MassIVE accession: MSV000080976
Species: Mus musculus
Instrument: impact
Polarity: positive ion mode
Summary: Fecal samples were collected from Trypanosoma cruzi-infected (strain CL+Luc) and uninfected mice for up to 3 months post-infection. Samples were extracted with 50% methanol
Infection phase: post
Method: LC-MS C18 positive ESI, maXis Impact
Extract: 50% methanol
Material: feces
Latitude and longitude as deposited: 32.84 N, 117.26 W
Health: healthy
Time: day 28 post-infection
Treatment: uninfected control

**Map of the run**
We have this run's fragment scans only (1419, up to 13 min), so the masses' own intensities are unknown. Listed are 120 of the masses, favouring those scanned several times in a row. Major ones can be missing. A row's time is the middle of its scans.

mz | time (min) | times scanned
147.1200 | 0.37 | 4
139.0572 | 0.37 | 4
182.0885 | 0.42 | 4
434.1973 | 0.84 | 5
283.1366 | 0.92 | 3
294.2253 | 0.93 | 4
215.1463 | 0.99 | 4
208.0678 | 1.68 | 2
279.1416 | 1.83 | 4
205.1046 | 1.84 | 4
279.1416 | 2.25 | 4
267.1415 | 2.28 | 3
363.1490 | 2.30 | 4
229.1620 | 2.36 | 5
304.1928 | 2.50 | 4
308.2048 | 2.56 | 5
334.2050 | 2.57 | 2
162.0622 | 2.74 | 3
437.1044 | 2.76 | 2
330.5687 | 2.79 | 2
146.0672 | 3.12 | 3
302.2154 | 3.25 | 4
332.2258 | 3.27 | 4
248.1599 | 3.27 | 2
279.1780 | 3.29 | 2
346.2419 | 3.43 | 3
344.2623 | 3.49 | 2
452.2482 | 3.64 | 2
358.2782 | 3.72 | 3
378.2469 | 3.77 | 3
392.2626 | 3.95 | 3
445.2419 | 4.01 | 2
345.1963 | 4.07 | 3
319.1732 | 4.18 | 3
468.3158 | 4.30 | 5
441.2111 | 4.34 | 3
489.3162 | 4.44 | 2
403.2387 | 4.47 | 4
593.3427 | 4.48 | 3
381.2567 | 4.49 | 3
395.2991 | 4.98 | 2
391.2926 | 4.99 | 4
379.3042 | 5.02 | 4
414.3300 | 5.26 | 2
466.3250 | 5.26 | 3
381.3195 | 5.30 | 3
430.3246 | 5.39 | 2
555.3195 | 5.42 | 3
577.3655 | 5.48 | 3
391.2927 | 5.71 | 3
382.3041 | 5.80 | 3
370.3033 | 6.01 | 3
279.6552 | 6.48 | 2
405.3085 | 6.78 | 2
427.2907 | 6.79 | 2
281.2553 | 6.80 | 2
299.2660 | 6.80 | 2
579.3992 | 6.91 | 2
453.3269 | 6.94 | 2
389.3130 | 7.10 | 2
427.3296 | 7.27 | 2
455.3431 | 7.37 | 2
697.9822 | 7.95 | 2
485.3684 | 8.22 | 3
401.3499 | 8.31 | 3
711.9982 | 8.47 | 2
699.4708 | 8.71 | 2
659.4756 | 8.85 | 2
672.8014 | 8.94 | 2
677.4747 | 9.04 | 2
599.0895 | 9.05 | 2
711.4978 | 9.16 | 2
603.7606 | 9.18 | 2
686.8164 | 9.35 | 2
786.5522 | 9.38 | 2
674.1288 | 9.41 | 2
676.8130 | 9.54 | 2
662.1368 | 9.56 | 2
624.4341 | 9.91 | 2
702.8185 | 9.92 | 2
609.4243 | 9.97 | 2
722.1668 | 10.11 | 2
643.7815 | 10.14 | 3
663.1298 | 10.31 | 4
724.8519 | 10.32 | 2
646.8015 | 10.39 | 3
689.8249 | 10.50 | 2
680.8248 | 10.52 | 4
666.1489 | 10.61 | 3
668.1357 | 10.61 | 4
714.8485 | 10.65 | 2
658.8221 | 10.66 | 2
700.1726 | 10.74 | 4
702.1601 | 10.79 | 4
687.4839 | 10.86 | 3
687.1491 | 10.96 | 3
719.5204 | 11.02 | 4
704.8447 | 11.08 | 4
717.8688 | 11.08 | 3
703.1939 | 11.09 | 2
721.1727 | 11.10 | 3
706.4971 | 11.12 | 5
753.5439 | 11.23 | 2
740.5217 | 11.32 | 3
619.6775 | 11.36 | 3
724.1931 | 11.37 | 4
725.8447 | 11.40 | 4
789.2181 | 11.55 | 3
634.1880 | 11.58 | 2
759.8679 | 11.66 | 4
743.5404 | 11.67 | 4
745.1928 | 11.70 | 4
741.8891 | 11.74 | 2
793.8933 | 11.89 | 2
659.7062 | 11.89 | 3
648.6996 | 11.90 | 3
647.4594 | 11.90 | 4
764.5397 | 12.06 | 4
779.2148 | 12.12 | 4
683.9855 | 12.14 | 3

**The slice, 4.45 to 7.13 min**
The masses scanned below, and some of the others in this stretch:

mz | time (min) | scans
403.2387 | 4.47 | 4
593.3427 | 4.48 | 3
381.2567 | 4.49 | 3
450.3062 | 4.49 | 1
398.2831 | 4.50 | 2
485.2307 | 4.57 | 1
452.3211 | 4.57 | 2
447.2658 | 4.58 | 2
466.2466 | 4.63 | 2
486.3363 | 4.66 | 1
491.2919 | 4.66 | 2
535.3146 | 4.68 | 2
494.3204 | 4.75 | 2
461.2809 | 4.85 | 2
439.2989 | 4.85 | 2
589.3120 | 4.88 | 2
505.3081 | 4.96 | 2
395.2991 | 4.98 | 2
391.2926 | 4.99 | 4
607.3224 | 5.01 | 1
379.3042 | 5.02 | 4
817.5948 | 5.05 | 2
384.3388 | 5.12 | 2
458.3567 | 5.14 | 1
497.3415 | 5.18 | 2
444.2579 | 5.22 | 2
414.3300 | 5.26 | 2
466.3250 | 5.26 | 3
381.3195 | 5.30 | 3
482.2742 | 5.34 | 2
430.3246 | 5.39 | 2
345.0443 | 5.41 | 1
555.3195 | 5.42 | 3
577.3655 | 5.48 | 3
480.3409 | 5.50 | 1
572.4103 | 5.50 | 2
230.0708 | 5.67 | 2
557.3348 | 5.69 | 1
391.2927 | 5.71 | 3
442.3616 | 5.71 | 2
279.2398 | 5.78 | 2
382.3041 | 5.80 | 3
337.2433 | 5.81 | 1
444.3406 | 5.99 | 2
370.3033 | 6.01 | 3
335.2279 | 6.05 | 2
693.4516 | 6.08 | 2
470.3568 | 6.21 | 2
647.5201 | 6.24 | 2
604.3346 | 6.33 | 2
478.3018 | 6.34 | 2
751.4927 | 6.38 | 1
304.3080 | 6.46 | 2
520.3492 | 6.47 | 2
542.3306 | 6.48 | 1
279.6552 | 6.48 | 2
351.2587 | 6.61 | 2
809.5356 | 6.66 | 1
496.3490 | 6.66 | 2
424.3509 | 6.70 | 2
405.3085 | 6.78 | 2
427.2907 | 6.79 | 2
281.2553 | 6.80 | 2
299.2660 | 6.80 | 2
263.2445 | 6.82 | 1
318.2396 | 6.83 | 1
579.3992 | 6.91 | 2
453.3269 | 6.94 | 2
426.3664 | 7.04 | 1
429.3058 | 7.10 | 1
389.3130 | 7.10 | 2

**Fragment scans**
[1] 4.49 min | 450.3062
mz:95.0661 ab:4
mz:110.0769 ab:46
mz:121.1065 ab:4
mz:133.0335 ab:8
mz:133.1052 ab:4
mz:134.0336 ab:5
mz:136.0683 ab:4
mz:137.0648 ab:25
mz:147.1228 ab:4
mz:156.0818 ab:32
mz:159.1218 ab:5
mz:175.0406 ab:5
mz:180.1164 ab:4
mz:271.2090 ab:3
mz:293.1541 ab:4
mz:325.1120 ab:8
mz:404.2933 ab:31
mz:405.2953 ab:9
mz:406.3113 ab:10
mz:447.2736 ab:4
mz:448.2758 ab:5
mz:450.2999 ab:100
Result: Fragments with one fitting formula: 156.0818 C11H10N+. Formula: undetermined. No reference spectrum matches.

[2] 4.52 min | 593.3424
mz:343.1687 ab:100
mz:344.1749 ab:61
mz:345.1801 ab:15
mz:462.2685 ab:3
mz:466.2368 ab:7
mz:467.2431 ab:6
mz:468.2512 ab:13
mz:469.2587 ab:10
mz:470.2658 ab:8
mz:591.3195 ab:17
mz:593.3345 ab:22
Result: C33H45N4O6+; most likely C33H44N4O6 as [M+H]+. No structure assigned. Likely class: Tetrapyrroles and derivatives. This scan alone may not settle the call.
Structure candidates for C33H44N4O6 [M+H]+, most likely first:
  CCC1=C(C)C(=O)NC1CC1=NC(=Cc2[nH]c(CC3NC(=O)C(CC)C3C)c(C)c2CCC(=O)O)C(CCC(=O)O)=C1C (in silico) 0.10
  CCC=C(C)C(Cc1[nH]c(C=C2N=C(CC3NC(=O)C(C)=C3CC)C(C)=C2CCC(=O)O)c(CCC(=O)O)c1C)NC=O 0.03
  something else 0.87
Peak assignments:
  593.3345: C33H45N4O6+ precursor
  470.2658: C26H36N3O5+ (loss of C7H9NO)
  469.2587: C28H37O6+ (loss of C5H8N4)
  468.2512: C26H34N3O5+ (loss of C7H11NO)
  467.2431: C28H35O6+ (loss of C5H10N4)

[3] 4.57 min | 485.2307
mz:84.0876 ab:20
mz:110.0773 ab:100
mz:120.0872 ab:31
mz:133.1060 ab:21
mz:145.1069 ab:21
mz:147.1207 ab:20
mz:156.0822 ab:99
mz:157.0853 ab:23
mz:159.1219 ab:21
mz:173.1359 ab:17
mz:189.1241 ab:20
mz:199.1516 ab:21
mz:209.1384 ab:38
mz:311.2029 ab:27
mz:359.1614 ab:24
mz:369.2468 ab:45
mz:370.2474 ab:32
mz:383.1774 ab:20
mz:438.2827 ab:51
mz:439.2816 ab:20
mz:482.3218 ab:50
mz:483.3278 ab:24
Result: Ion formula probably C24H38O8P+. This scan alone may not settle the call. Much of the strong signal is not assigned to this ion.

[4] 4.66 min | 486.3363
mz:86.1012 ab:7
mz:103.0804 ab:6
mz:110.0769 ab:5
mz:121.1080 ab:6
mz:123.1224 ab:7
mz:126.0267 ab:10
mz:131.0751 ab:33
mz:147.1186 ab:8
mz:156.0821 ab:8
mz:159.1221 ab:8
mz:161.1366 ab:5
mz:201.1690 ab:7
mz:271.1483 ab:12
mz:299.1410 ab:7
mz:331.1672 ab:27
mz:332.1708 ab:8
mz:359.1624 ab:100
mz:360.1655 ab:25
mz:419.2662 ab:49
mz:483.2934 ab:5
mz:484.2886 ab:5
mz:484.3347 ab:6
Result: Fragments with one fitting formula: 156.0821 C11H10N+, 147.1186 C11H15+. Formula: undetermined. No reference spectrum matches.

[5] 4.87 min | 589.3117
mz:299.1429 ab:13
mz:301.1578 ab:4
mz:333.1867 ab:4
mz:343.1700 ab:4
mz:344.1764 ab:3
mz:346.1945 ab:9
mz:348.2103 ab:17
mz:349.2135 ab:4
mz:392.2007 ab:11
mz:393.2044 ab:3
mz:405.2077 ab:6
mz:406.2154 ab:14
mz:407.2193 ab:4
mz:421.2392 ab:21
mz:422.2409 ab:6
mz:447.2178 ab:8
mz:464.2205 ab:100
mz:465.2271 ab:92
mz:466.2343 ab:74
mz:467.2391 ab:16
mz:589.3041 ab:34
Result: Ranked ion formulas (unconfirmed): C26H45N4O11+, score 0.18. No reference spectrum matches.

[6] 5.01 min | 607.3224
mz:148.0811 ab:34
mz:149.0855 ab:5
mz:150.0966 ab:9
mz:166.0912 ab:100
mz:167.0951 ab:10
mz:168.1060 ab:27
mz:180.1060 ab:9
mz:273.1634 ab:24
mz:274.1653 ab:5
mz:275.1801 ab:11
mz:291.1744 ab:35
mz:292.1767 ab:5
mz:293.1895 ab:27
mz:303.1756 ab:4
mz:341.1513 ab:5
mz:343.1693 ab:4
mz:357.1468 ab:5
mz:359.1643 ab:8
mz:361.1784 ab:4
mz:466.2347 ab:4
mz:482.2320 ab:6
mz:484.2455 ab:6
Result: Ion formula probably C33H43N4O7+.

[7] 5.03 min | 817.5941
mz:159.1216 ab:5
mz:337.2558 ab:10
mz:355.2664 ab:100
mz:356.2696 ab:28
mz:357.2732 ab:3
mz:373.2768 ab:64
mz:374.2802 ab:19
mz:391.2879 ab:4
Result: Composition C48H81O10+; not identified further. This scan alone may not settle the call.
Peak assignments:
  373.2768: C24H37O3+
  355.2664: C24H35O2+
  337.2558: C24H33O+

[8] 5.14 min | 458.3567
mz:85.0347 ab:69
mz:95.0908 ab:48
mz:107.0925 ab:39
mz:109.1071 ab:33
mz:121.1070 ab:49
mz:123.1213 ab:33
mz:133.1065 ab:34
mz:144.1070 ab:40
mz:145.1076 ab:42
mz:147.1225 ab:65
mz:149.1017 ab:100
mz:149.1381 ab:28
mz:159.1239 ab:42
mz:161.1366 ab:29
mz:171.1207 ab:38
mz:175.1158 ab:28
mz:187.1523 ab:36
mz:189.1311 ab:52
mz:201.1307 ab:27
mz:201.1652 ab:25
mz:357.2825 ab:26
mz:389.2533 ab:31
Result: Fragments with one fitting formula: 159.1239 C6H15N4O+. Formula: undetermined. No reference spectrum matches.

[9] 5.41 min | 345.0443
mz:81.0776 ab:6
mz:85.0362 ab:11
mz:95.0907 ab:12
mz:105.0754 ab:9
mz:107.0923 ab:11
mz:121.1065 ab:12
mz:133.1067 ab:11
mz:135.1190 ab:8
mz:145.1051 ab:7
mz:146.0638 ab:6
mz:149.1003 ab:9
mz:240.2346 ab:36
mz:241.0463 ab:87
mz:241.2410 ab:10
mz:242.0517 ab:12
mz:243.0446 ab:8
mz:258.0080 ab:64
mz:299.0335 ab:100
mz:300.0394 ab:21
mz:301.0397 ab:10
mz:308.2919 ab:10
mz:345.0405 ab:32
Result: Fragments with one fitting formula: 135.1190 C10H15+. Formula: undetermined. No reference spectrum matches.

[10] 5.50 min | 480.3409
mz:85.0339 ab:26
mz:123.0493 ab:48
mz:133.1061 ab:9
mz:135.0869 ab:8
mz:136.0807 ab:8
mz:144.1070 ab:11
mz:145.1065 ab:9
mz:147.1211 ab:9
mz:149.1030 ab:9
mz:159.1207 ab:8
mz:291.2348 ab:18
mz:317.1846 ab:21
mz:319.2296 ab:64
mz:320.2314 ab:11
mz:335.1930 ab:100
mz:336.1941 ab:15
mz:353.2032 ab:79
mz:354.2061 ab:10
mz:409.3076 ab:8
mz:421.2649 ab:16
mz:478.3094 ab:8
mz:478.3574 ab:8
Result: Precursor loses C3H9N to 421.2649. Formula: undetermined. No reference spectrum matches.

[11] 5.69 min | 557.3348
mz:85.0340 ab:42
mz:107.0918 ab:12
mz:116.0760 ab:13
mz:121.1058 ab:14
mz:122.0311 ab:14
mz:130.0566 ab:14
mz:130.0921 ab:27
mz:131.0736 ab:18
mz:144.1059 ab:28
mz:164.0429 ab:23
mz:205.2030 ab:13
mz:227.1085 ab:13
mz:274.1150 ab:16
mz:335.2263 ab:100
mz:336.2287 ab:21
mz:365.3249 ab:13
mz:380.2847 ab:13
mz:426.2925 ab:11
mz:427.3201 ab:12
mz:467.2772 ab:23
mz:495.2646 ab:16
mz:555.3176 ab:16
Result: Formula: undetermined. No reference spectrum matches.

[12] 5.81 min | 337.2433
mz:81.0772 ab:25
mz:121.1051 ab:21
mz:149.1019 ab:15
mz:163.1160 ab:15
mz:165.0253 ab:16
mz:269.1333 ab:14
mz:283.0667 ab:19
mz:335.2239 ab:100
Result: Ranked ion formulas (unconfirmed): C17H37O4S+, score 0.13. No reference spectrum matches.

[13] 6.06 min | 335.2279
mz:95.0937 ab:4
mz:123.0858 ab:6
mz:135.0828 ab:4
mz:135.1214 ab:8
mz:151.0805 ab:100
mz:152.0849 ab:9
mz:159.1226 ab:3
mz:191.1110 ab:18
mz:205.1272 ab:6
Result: Ranked ion formulas (unconfirmed): C17H35O4S+, score 0.12. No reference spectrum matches.

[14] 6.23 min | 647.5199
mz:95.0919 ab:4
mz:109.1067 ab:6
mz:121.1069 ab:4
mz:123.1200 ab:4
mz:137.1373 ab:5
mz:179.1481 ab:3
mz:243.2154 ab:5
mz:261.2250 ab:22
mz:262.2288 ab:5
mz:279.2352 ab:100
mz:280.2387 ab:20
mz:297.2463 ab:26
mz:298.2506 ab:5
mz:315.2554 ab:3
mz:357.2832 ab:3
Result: Ion formula probably C36H71O9+.
Peak assignments:
  297.2463: C18H33O3+
  279.2352: C18H31O2+
  261.2250: C18H29O+

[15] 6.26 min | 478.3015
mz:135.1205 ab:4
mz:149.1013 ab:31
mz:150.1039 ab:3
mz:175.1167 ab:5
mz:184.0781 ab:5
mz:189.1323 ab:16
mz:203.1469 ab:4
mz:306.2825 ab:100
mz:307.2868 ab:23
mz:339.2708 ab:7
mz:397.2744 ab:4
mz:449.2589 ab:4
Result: Ranked ion formulas (unconfirmed): C27H44NO4S+, score 0.49. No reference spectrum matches.

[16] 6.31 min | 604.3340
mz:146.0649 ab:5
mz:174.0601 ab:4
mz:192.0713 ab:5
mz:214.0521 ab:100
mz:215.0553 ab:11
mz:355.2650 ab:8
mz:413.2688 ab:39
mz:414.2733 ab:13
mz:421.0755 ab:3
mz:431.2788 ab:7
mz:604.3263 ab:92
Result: Ion formula probably C34H47NNaO7+.
Structure candidates for C34H47NO7 [M+Na]+, most likely first:
  CC(CCC(=O)O)C1CCC2C3C(O)CC4CC(OC(=O)CC5C(=O)Nc6ccccc65)CCC4(C)C3CC(O)C12C (in silico) 0.23
  something else 0.77
Peak assignments:
  604.3263: C34H47NNaO7+ precursor
  214.0521: C12H8NO3+

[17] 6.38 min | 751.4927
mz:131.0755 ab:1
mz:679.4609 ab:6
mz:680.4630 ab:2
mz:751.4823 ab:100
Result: Ion formula probably C36H72NaO14+. This ion alone may not settle the call.

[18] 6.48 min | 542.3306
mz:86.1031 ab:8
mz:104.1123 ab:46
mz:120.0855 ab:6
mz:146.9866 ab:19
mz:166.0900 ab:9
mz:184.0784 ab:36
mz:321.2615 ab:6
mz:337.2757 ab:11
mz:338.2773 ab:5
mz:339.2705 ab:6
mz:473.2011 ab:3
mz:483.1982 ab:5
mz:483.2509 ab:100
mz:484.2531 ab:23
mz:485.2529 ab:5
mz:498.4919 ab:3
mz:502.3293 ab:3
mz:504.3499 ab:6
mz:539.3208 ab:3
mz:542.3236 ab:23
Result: C26H50NNaO7P+; most likely C26H50NO7P as [M+Na]+. No structure assigned. Likely class: Glycerophospholipids.
Peak assignments:
  542.3236: C26H50NNaO7P+ precursor
  483.2509: C23H41NaO7P+ (loss of C3H9N)
  321.2615: C24H33+
  184.0784: C12H10NO+

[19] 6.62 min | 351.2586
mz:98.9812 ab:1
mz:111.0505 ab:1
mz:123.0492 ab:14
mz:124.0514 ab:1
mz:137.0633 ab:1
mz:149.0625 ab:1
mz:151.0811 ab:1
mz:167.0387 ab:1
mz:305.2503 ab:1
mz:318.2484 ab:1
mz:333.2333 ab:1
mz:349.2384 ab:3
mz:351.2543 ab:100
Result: Ranked ion formulas (unconfirmed): C18H39O4S+, score 0.40. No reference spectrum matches.

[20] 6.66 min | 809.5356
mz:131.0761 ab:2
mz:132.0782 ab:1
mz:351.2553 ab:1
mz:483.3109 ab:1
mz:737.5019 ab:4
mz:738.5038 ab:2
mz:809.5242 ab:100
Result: Ion formula probably C39H78NaO15+. This ion alone may not settle the call.

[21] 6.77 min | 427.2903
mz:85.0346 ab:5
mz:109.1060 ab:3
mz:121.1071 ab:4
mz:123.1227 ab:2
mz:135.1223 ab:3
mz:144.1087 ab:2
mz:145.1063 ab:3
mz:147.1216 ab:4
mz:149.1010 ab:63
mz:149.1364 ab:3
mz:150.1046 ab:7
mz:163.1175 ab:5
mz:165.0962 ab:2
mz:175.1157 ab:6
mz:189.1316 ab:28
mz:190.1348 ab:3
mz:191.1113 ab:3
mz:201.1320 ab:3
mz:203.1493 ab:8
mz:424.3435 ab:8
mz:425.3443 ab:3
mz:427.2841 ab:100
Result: Ranked ion formulas (unconfirmed): C24H43O4S+, score 0.22. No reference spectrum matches.

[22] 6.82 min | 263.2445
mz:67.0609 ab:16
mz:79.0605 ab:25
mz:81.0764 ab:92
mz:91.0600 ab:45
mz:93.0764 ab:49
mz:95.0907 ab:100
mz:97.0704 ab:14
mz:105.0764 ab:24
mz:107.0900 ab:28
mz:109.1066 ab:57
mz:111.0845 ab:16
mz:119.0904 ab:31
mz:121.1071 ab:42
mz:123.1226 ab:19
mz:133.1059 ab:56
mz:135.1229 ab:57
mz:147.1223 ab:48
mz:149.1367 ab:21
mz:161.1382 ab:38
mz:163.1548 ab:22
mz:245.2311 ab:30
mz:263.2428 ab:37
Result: Fragments with one fitting formula: 163.1548 C6H19N4O+. Formula: undetermined. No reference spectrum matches.

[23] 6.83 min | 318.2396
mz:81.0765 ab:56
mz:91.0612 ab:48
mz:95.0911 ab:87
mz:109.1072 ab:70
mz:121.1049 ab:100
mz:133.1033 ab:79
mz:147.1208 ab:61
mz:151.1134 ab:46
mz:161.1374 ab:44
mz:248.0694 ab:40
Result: Ion formula probably C18H33NNaO2+. This ion alone may not settle the call.

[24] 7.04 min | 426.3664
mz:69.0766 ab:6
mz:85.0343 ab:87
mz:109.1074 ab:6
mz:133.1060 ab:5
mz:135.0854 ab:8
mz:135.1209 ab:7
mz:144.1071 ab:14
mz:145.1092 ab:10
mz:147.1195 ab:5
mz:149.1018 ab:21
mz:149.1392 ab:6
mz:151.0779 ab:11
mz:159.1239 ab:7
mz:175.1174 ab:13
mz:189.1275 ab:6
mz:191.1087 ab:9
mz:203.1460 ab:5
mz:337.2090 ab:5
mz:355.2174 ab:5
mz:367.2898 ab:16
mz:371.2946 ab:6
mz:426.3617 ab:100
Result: Fragments with one fitting formula: 159.1239 C6H15N4O+, 149.1392 C5H17N4O+. Formula: undetermined. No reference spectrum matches.

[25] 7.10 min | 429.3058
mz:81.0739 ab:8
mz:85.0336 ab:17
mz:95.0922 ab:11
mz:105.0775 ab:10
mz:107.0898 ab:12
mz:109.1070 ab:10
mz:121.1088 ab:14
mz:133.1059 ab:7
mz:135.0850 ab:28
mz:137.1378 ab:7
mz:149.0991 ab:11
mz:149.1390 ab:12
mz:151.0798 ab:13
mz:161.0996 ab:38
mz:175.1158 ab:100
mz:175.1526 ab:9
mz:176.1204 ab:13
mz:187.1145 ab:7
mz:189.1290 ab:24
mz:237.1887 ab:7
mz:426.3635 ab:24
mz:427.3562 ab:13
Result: Ranked ion formulas (unconfirmed): C24H45O4S+, score 0.12. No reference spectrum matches.

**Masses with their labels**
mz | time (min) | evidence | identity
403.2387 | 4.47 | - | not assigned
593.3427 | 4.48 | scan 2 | probably C33H44N4O6 [M+H]+
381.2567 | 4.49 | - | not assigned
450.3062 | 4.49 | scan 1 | not assigned
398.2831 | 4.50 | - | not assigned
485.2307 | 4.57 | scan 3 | tentatively C24H38O8P+ (the spectrum may be mixed)
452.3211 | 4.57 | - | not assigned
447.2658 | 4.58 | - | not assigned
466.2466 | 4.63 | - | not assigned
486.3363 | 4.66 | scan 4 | not assigned
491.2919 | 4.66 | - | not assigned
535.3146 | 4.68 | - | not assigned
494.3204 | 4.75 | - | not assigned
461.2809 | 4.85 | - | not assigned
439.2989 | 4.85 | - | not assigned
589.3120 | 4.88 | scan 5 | not assigned
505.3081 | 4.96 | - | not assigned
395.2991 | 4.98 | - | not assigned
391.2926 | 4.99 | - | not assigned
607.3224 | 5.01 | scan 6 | tentatively C33H43N4O7+
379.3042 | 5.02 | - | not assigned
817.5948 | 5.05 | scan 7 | probably C48H81O10+
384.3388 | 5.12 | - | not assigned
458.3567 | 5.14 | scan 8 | not assigned
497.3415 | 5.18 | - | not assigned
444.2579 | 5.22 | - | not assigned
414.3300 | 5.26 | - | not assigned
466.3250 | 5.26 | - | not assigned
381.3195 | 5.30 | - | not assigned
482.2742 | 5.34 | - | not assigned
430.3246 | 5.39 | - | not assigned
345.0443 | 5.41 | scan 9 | not assigned
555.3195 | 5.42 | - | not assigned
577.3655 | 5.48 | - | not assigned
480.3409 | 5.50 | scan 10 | not assigned
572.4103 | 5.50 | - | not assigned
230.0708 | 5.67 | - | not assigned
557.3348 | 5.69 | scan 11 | not assigned
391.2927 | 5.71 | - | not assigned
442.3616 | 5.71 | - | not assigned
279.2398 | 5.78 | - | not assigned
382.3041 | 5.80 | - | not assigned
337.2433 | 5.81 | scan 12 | not assigned
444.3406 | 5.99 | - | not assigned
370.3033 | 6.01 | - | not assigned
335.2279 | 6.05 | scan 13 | not assigned
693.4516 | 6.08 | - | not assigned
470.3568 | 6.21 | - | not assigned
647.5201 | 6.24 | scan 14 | tentatively C36H71O9+
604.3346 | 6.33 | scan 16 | tentatively C34H47NNaO7+
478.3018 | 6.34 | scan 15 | not assigned
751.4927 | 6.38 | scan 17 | tentatively C36H72NaO14+
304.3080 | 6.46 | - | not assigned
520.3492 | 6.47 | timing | probably [M+H]+ of the molecule that gives 542.3306 (C26H50NO7P)
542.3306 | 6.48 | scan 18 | probably C26H50NO7P [M+Na]+
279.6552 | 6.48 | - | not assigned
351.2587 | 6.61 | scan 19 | not assigned
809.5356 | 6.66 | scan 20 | tentatively C39H78NaO15+
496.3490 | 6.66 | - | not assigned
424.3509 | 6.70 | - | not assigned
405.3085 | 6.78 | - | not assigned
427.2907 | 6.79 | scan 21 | not assigned
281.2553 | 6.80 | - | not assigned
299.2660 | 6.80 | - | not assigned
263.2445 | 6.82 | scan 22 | not assigned
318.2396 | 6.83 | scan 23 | tentatively C18H33NNaO2+
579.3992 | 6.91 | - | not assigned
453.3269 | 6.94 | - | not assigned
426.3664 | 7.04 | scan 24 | not assigned
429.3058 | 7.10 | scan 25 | not assigned
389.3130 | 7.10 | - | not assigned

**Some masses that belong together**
- At 6.48 min, 2 masses probably come from one molecule, C26H50NO7P: 542.3306 [M+Na]+ and 520.3492 [M+H]+.